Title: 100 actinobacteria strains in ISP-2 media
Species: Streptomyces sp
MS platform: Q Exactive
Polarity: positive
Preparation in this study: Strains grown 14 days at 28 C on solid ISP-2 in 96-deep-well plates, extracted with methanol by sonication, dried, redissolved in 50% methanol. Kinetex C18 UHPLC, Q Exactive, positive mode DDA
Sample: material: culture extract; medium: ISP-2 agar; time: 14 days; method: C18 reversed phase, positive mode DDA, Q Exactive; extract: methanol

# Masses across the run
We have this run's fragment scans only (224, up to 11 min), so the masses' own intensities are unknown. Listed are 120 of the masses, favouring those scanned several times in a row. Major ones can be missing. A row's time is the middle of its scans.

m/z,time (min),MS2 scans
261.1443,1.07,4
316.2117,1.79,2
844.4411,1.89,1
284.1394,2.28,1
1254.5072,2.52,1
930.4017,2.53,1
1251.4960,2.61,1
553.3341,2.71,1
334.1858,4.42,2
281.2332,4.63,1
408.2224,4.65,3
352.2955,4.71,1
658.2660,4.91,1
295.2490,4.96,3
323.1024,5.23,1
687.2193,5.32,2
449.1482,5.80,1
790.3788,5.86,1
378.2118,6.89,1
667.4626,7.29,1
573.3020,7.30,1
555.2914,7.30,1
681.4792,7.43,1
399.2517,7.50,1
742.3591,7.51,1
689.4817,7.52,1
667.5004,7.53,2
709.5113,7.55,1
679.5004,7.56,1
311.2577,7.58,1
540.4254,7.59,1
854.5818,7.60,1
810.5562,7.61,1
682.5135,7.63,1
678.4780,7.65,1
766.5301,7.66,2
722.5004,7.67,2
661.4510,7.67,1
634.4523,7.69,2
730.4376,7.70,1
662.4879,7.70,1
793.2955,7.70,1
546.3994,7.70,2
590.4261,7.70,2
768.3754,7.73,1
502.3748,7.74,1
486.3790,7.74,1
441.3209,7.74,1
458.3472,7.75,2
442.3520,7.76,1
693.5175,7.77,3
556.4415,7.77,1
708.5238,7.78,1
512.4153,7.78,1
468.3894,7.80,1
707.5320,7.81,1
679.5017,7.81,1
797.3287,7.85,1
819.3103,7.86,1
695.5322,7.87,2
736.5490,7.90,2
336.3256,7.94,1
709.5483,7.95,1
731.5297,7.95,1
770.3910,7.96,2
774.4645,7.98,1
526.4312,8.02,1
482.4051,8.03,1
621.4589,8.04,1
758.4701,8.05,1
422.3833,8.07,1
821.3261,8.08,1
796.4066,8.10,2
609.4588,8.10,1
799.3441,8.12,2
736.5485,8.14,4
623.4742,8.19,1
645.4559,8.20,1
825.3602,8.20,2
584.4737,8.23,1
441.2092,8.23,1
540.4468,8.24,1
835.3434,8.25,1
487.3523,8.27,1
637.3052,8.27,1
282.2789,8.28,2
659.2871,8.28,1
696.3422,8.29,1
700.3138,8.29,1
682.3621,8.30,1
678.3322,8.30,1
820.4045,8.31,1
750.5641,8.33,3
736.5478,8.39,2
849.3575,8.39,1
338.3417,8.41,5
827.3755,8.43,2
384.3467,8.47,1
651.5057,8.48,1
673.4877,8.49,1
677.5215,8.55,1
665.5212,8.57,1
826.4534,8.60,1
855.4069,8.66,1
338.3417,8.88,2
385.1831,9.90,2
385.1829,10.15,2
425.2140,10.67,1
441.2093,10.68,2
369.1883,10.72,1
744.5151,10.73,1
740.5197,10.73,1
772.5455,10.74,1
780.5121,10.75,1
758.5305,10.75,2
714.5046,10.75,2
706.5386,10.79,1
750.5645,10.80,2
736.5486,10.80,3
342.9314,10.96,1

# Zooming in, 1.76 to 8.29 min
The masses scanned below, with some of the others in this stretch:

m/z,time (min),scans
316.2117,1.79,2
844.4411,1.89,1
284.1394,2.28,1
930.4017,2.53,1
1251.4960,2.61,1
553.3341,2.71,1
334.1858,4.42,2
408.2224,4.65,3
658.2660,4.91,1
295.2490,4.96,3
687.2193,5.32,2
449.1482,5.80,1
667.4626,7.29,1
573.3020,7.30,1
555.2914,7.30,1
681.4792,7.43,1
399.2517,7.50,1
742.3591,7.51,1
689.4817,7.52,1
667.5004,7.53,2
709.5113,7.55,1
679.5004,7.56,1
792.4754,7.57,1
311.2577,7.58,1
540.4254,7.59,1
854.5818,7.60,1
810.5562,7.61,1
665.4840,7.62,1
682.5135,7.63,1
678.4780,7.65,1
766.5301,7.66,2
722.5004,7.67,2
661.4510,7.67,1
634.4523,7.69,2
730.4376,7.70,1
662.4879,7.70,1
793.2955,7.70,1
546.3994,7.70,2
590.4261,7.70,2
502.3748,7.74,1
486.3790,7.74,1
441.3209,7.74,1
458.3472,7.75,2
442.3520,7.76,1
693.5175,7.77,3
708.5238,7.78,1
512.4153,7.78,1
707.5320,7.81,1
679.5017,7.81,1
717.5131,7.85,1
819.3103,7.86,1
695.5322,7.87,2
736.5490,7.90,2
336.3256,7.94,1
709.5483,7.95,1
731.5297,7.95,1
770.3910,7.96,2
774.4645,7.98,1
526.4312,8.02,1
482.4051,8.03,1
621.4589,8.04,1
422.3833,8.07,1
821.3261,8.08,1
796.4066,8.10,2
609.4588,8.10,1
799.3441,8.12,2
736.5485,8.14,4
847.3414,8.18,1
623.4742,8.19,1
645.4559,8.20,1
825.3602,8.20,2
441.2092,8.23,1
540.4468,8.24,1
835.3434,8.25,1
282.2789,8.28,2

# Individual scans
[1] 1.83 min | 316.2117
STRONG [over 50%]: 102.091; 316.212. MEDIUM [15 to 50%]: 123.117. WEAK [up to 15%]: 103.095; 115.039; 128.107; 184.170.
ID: C16H30NO5+; most likely C16H29NO5 as [M+H]+. No structure assigned. Confidence 0.91.
Possible structures for C16H29NO5 [M+H]+ (probability): 0.11 COC(=O)CCC(=O)OCCN1C(C)(C)CC(O)CC1(C)C; 0.03 CC1(C)CC(OC(=O)CCCC(=O)O)CC(C)(C)N1CCO (in silico); 0.03 COC(=O)CCC(=O)OC1CC(C)(C)N(CCO)C(C)(C)C1 (in silico); 0.83 other
Annotated peaks: 316.212: C16H30NO5+ precursor; 123.117: C9H15+; 102.091: C5H12NO+

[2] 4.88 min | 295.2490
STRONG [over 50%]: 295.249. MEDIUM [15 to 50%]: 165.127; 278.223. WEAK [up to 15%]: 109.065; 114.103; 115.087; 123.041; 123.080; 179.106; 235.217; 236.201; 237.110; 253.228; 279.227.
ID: C16H31N4O+; most likely C16H30N4O as [M+H]+. No structure assigned. Confidence 0.91.
Annotated peaks: 295.249: C16H31N4O+ precursor; 278.223: C16H28N3O+; 253.228: C15H29N2O+; 236.201: C15H26NO+; 235.217: C15H27N2+; 165.127: C11H17O+; 115.087: C5H11N2O+; 114.103: C5H12N3+; 109.065: C7H9O+

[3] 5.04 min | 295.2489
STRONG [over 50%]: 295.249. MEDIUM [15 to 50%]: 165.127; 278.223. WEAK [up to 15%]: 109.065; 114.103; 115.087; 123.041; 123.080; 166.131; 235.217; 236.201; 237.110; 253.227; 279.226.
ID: C16H31N4O+; most likely C16H30N4O as [M+H]+. No structure assigned. Confidence 0.92.
Annotated peaks: 295.249: C16H31N4O+ precursor; 278.223: C16H28N3O+; 253.227: C15H29N2O+; 236.201: C15H26NO+; 235.217: C15H27N2+; 165.127: C11H17O+; 115.087: C5H11N2O+; 114.103: C5H12N3+; 109.065: C7H9O+

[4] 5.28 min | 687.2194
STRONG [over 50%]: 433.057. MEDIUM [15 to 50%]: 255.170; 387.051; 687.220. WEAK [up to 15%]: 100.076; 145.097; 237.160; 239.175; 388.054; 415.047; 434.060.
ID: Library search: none. Tentative formulas, best first: C24H39N4O19+ 0.48. By mass alone: 145.097 C6H13N2O2+.

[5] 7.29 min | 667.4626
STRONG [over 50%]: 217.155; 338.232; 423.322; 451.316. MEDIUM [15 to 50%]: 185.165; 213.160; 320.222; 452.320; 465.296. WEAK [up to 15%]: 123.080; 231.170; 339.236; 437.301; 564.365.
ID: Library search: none. Tentative formulas, best first: C35H63N4O8+ 0.31; C33H68N2O9P+ 0.14.

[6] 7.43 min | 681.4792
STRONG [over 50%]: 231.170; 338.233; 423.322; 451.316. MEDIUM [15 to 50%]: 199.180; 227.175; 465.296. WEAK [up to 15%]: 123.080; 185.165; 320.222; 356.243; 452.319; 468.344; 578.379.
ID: Best ion formula, uncertain: C36H65N4O8+. Confidence 0.82.
Annotated peaks: 578.379: C31H52N3O7+; 468.344: C25H46N3O5+; 465.296: C25H41N2O6+; 451.316: C25H43N2O5+; 423.322: C24H43N2O4+; 356.243: C19H34NO5+; 338.233: C19H32NO4+; 320.222: C19H30NO3+; 231.170: C11H23N2O3+; 227.175: C12H23N2O2+; 199.180: C11H23N2O+; 185.165: C10H21N2O+

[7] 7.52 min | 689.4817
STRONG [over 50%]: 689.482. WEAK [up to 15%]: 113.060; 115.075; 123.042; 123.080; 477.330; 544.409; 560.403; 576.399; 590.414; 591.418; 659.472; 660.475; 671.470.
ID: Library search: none. No formula scored well. Mass differences fit CH2O to 659.472. By mass alone: 115.075 C6H11O2+.

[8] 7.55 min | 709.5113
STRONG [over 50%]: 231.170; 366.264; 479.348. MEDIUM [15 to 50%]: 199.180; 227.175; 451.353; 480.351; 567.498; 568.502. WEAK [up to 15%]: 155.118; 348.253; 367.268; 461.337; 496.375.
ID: Best ion formula, uncertain: C38H69N4O8+. Confidence 0.82.
Possible structures (probability): 0.15 CCCCCCCCCCCC1CC(=O)NC(CCC(=O)OC)C(=O)NC(CC(C)C)C(=O)NC(CC(C)C)C(=O)NC(CC(C)C)C(=O)O1 as [M+H]+; 0.04 C=C(CC(CCCC)C(=O)NC(C(=O)NC(C(=O)OC)C(C)C)C(C)C)CC(CCCC)C(=O)NC(C(=O)NC(C(=O)OC)C(C)C)C(C)C as [M+H]+; 0.03 Gageotetrin B, CCC(C)CCCCCCCC(O)CC(=O)NC(CCC(=O)OC)C(=O)NC(CC(C)C)C(=O)NC(CC(C)C)C(=O)NC(CC(C)C)C(=O)O as [M+H-H2O]+; 0.78 other
Annotated peaks: 568.502: C33H66N3O4+; 496.375: C27H50N3O5+; 479.348: C27H47N2O5+; 461.337: C27H45N2O4+; 451.353: C26H47N2O4+; 366.264: C21H36NO4+; 348.253: C21H34NO3+; 231.170: C11H23N2O3+; 227.175: C12H23N2O2+; 199.180: C11H23N2O+; 155.118: C8H15N2O+

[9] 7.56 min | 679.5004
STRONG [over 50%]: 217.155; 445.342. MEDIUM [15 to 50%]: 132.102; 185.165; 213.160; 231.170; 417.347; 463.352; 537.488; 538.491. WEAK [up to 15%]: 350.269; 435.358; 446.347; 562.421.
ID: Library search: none. Tentative formulas, best first: C37H67N4O7+ 0.46.

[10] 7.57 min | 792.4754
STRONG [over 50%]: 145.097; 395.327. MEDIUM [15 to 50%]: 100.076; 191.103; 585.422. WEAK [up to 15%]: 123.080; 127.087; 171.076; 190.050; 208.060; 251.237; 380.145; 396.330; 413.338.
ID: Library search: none. No formula scored well. By mass alone: 171.076 C7H11N2O3+, 145.097 C6H13N2O2+.

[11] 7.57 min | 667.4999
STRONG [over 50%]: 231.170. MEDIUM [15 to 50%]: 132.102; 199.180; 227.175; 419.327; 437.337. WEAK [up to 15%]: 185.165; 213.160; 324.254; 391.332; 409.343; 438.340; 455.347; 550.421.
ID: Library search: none. Tentative formulas, best first: C36H67N4O7+ 0.12.

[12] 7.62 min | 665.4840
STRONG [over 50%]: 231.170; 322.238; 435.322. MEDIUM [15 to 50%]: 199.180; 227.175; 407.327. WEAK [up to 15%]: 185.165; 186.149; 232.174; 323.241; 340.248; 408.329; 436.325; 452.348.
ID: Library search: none. Tentative formulas, best first: C34H70N2O8P+ 0.59. The first would be C34H69N2O8P as [M+H]+. Assuming C34H70N2O8P+: assigned ions: 452.348 C23H51NO5P+, 435.322 C23H48O5P+, 407.327 C22H48O4P+, 340.248 C19H34NO4+, 322.238 C19H32NO3+, 231.170 C11H23N2O3+, 227.175 C12H23N2O2+, 199.180 C11H23N2O+, 186.149 C10H20NO2+, 185.165 C10H21N2O+.

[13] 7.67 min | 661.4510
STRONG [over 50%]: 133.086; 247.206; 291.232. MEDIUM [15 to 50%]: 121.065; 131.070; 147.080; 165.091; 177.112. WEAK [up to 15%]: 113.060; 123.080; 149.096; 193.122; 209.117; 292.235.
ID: Tentatively CCCCCCCCCc1ccc(OCCOCCOCCOCCOCCOCCOCCOCCOCCOCCO)cc1 or a related isomer (C35H64O11, [M+H]+). Confidence 0.52.
Possible structures for C35H64O11 [M+H]+ (probability): 0.41 CCCCCCCCCc1ccc(OCCOCCOCCOCCOCCOCCOCCOCCOCCOCCO)cc1; 0.04 CCCCCCCCCc1ccccc1OCCOCCOCCOCCOCCOCCOCCOCCOCCOCCO; 0.55 other
Annotated peaks: 291.232: C19H31O2+; 247.206: C17H27O+; 209.117: C12H17O3+; 193.122: C12H17O2+; 177.112: C8H17O4+; 165.091: C10H13O2+; 149.096: C10H13O+; 147.080: C10H11O+; 133.086: C6H13O3+; 131.070: C6H11O3+; 121.065: C8H9O+; 113.060: C6H9O2+

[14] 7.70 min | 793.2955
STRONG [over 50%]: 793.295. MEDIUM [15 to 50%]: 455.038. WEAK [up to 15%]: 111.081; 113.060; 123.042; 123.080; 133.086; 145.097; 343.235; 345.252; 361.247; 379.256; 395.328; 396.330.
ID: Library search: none. No formula scored well. By mass alone: 145.097 C6H13N2O2+, 111.081 C7H11O+.

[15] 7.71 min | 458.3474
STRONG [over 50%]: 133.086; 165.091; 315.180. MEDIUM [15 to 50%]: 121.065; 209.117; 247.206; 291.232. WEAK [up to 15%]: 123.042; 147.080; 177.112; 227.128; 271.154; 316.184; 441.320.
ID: C25H48NO6+; most likely C25H44O6 as [M+NH4]+. No structure assigned. Confidence 0.98.
Possible structures for C25H44O6 [M+NH4]+ (probability): 0.43 CCCCCCC(C)(C)c1ccc(OCCOCCOCCOCCOCCO)cc1; 0.11 CCCCCCCCCc1ccc(OCCOCCOCCOCCOCCO)cc1; 0.04 CCCCCC(C)(CC)c1ccc(OCCOCCOCCOCCOCCO)cc1; 0.04 CCC(C)CCC(CC)c1ccc(OCCOCCOCCOCCOCCO)cc1; 0.38 other
Annotated peaks: 441.320: C25H45O6+; 315.180: C16H27O6+; 271.154: C14H23O5+; 247.206: C17H27O+; 227.128: C12H19O4+; 209.117: C12H17O3+; 165.091: C10H13O2+; 147.080: C10H11O+; 121.065: C8H9O+

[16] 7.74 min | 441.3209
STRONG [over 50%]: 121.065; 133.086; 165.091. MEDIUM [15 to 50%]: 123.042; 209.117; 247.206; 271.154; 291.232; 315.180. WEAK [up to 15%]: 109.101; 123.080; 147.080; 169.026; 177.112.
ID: Elutes with scan 15, and the two masses fit one molecule, C25H44O6, as [M+NH4]+ there and [M+H]+ here. Tentatively CCCCCCCCCc1ccc(OCCOCCOCCOCCOCCO)cc1 or a related isomer (C25H44O6, [M+H]+). Confidence 0.51.
Possible structures for C25H44O6 [M+H]+ (probability): 0.37 CCCCCCCCCc1ccc(OCCOCCOCCOCCOCCO)cc1; 0.14 CCCCCCC(C)(C)c1ccc(OCCOCCOCCOCCOCCO)cc1; 0.49 other
Annotated peaks: 315.180: C16H27O6+; 291.232: C19H31O2+; 271.154: C14H23O5+; 247.206: C17H27O+; 209.117: C12H17O3+; 165.091: C10H13O2+; 147.080: C10H11O+; 121.065: C8H9O+; 109.101: C8H13+

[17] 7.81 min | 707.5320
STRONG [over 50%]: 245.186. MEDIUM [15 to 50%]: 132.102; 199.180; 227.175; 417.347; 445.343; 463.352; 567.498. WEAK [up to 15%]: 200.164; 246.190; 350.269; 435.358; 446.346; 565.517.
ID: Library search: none. Tentative formulas, best first: C37H76N2O8P+ 0.18.

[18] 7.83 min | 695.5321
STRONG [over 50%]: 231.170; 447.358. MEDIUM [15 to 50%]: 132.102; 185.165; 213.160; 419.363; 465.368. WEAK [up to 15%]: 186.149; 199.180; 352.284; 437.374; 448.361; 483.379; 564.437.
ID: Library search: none. Tentative formulas, best first: C36H76N2O8P+ 0.30.

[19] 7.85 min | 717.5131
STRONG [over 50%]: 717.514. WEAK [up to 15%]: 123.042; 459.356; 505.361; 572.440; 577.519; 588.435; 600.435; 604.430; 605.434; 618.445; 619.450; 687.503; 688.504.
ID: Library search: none. No formula scored well. Mass differences fit CH2O to 687.503.

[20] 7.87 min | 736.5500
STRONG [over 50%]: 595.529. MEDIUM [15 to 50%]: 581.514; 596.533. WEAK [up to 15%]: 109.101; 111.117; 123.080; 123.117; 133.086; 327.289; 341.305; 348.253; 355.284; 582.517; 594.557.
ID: Composition C39H79NO9P+; not identified further. Confidence 0.95.
Annotated peaks: 595.529: C37H71O5+; 581.514: C36H69O5+; 341.305: C21H41O3+; 327.289: C20H39O3+; 123.117: C9H15+; 109.101: C8H13+

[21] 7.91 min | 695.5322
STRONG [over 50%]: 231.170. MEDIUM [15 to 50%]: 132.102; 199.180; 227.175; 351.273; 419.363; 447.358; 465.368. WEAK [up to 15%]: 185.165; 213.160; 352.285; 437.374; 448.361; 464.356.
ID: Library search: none. Tentative formulas, best first: C36H76N2O8P+ 0.21. By mass alone: 132.102 C6H14NO2+.

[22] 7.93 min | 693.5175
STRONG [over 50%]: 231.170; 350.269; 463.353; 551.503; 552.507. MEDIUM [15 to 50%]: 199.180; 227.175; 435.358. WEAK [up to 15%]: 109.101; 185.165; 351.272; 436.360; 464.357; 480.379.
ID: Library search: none. No formula scored well. By mass alone: 109.101 C8H13+.

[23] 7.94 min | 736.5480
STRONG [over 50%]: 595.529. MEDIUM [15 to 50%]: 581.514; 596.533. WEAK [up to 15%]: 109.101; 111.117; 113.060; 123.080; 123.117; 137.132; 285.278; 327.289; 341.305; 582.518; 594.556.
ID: Composition C39H79NO9P+; not identified further. Confidence 0.95.
Annotated peaks: 595.529: C37H71O5+; 581.514: C36H69O5+; 341.305: C21H41O3+; 327.289: C20H39O3+; 123.117: C9H15+; 111.117: C8H15+; 109.101: C8H13+

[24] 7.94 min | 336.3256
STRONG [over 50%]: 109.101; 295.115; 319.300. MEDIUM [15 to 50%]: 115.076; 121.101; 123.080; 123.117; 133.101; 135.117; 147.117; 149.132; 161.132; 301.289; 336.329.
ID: Composition C22H42NO+; not identified further. Confidence 0.96.
Annotated peaks: 336.329: C22H42NO+ precursor; 319.300: C22H39O+; 301.289: C22H37+; 161.132: C12H17+; 149.132: C11H17+; 147.117: C11H15+; 135.117: C10H15+; 133.101: C10H13+; 123.117: C9H15+; 121.101: C9H13+; 109.101: C8H13+

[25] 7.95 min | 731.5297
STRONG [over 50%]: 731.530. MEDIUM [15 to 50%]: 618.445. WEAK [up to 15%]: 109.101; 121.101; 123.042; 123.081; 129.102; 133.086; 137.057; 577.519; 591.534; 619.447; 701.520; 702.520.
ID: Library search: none. No formula scored well. Mass differences fit CH2O to 701.520. By mass alone: 133.086 C6H13O3+, 121.101 C9H13+, 109.101 C8H13+.

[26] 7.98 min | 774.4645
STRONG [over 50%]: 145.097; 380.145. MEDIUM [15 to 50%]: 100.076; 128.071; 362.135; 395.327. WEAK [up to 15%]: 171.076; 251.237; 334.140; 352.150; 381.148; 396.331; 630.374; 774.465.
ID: Tentatively Nocardimicin G, CCCCCCCCCCCCCC(OC(=O)C(CCCCN(O)C=O)NC(=O)C1COC(c2ccccc2O)=N1)C(C)C(=O)NC1CCCCN(O)C1=O or a related isomer (C40H63N5O10, [M+H]+). Confidence 0.61. Class: Peptidomimetics.
Annotated peaks: 774.465: C40H64N5O10+ precursor; 395.327: C23H43N2O3+; 362.135: C17H20N3O6+; 352.150: C16H22N3O6+; 334.140: C16H20N3O5+; 251.237: C17H31O+; 171.076: C7H11N2O3+; 145.097: C6H13N2O2+; 128.071: C6H10NO2+; 100.076: C5H10NO+

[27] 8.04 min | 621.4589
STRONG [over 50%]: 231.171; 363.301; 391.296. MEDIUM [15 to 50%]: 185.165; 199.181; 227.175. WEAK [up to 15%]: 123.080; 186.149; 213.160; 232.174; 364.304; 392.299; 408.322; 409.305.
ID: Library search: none. Tentative formulas, best first: C34H61N4O6+ 0.21.

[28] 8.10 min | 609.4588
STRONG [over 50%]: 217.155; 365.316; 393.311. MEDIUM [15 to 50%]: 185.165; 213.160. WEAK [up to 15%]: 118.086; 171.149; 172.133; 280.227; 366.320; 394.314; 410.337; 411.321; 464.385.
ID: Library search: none. Tentative formulas, best first: C33H61N4O6+ 0.25. By mass alone: 118.086 C5H12NO2+.

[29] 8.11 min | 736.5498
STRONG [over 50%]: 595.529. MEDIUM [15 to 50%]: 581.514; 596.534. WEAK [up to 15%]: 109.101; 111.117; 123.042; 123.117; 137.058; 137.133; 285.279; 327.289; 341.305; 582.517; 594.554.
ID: Best ion formula, uncertain: C39H79NO9P+. Confidence 0.74.
Annotated peaks: 595.529: C37H71O5+; 581.514: C36H69O5+; 341.305: C21H41O3+; 327.289: C20H39O3+; 123.117: C9H15+; 111.117: C8H15+; 109.101: C8H13+

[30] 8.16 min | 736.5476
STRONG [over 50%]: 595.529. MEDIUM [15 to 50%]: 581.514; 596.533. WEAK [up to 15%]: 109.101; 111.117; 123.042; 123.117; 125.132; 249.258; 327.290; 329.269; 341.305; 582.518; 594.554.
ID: Composition C39H79NO9P+; not identified further. Confidence 0.95.
Annotated peaks: 595.529: C37H71O5+; 581.514: C36H69O5+; 341.305: C21H41O3+; 329.269: C19H37O4+; 327.290: C20H39O3+; 123.117: C9H15+; 111.117: C8H15+; 109.101: C8H13+

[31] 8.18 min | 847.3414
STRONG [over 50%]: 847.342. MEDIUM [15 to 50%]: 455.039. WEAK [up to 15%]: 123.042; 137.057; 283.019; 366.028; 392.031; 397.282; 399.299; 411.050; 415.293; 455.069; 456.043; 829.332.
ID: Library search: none. No formula scored well. Mass differences fit H2O to 829.332.

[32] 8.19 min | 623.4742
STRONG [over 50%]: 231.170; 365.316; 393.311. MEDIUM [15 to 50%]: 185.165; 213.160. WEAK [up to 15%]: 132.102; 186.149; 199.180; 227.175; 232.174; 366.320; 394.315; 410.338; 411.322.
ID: Best ion formula, uncertain: C34H63N4O6+. Confidence 0.72.
Annotated peaks: 411.322: C23H43N2O4+; 410.338: C23H44N3O3+; 393.311: C23H41N2O3+; 365.316: C22H41N2O2+; 231.170: C11H23N2O3+; 227.175: C12H23N2O2+; 213.160: C11H21N2O2+; 199.180: C11H23N2O+; 186.149: C10H20NO2+; 185.165: C10H21N2O+; 132.102: C6H14NO2+

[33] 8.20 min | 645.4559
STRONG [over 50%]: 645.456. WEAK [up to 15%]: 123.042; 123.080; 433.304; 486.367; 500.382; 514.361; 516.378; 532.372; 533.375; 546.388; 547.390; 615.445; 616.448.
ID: C34H62N4NaO6+; most likely C34H62N4O6 as [M+Na]+. No structure assigned. Confidence 0.84.
Annotated peaks: 645.456: C34H62N4NaO6+ precursor; 615.445: C33H60N4NaO5+; 514.361: C28H49N3NaO4+

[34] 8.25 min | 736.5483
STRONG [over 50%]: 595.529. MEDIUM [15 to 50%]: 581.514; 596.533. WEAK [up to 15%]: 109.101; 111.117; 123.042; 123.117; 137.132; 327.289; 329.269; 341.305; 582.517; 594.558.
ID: Best ion formula, uncertain: C39H79NO9P+. Confidence 0.74.
Annotated peaks: 595.529: C37H71O5+; 581.514: C36H69O5+; 341.305: C21H41O3+; 123.117: C9H15+; 111.117: C8H15+; 109.101: C8H13+

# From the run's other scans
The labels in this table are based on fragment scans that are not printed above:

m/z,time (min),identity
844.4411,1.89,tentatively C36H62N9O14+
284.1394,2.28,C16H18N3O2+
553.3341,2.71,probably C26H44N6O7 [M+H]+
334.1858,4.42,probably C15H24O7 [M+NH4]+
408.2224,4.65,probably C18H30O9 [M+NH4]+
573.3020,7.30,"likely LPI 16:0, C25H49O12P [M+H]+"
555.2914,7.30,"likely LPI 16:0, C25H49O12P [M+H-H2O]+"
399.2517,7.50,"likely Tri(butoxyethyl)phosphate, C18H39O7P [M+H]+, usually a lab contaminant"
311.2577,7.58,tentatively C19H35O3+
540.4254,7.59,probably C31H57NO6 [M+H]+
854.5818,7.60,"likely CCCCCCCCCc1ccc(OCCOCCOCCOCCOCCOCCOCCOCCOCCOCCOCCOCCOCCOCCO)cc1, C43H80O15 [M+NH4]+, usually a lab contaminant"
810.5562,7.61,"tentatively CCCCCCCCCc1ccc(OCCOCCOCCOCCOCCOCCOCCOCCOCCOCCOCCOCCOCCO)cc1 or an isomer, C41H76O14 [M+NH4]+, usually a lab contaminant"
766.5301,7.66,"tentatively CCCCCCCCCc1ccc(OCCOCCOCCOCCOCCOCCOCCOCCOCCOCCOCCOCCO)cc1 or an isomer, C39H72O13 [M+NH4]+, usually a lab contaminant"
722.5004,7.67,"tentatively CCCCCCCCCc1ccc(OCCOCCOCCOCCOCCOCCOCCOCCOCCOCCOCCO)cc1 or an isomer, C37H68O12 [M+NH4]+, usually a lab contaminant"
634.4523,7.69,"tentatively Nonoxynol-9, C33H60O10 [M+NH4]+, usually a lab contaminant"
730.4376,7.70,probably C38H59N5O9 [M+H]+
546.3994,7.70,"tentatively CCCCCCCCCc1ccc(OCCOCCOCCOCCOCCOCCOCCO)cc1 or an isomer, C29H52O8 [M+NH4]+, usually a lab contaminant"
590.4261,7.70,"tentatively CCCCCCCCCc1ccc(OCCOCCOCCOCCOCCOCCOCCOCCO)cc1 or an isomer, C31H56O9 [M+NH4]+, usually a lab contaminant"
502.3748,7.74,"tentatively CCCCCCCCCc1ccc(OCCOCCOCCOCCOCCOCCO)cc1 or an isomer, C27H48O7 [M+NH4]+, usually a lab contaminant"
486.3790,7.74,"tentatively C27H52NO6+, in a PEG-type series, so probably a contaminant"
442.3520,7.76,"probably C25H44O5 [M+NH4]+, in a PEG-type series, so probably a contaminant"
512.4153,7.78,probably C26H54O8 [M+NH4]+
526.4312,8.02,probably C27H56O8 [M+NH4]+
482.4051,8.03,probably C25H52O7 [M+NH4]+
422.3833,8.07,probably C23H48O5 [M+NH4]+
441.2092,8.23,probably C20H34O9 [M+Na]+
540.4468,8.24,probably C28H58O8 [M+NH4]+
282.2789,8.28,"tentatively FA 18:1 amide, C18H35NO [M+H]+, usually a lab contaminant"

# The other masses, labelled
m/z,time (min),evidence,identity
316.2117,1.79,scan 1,probably C16H29NO5 [M+H]+
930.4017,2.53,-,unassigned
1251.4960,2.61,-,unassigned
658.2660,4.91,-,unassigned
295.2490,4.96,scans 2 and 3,probably C16H30N4O [M+H]+
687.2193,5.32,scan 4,unassigned
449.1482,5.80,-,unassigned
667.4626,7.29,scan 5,unassigned
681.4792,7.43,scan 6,tentatively C36H65N4O8+
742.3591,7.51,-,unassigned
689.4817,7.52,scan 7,unassigned
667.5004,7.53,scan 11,unassigned
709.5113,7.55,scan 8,tentatively C38H69N4O8+
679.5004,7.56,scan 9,unassigned
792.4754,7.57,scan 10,unassigned
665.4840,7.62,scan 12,unassigned
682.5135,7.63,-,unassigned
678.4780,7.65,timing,"probably [M+NH4]+ of the molecule that gives 661.4510 (C35H64O11), usually a lab contaminant"
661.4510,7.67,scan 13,"tentatively CCCCCCCCCc1ccc(OCCOCCOCCOCCOCCOCCOCCOCCOCCOCCO)cc1 or an isomer, C35H64O11 [M+H]+, usually a lab contaminant"
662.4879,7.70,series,"likely an ethoxylated polymer, in a series 44.026 Da apart in neutral mass"
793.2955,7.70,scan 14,unassigned
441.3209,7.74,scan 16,"tentatively CCCCCCCCCc1ccc(OCCOCCOCCOCCOCCO)cc1 or an isomer, C25H44O6 [M+H]+, usually a lab contaminant"
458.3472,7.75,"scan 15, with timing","probably [M+NH4]+ of the molecule that gives 441.3209 (tentatively CCCCCCCCCc1ccc(OCCOCCOCCOCCOCCO)cc1 or an isomer), usually a lab contaminant"
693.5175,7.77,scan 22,unassigned
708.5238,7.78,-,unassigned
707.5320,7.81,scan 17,unassigned
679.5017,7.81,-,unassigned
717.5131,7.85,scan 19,unassigned
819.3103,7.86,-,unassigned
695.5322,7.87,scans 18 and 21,unassigned
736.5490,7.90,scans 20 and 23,C39H79NO9P+
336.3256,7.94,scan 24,C22H42NO+
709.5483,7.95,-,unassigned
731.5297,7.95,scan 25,unassigned
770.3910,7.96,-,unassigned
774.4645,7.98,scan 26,"tentatively Nocardimicin G or an isomer, C40H63N5O10 [M+H]+"
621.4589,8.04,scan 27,unassigned
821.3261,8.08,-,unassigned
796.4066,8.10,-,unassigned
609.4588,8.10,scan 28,unassigned
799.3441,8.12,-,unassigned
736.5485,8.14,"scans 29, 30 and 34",tentatively C39H79NO9P+
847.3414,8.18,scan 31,unassigned
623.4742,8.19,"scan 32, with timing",probably [M+H]+ of the molecule that gives 645.4559 (C34H62N4O6)
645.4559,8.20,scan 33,probably C34H62N4O6 [M+Na]+
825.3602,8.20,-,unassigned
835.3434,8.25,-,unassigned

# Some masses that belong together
- At 7.67 min, 2 masses probably come from one molecule, tentatively CCCCCCCCCc1ccc(OCCOCCOCCOCCOCCOCCOCCOCCOCCOCCO)cc1 or an isomer (C35H64O11), usually a lab contaminant: 661.4510 [M+H]+ and 678.4780 [M+NH4]+.
- At 7.74 min, 2 masses probably come from one molecule, tentatively CCCCCCCCCc1ccc(OCCOCCOCCOCCOCCO)cc1 or an isomer (C25H44O6), usually a lab contaminant: 441.3209 [M+H]+ and 458.3472 [M+NH4]+.
- At 8.20 min, 2 masses probably come from one molecule, C34H62N4O6: 645.4559 [M+Na]+ and 623.4742 [M+H]+.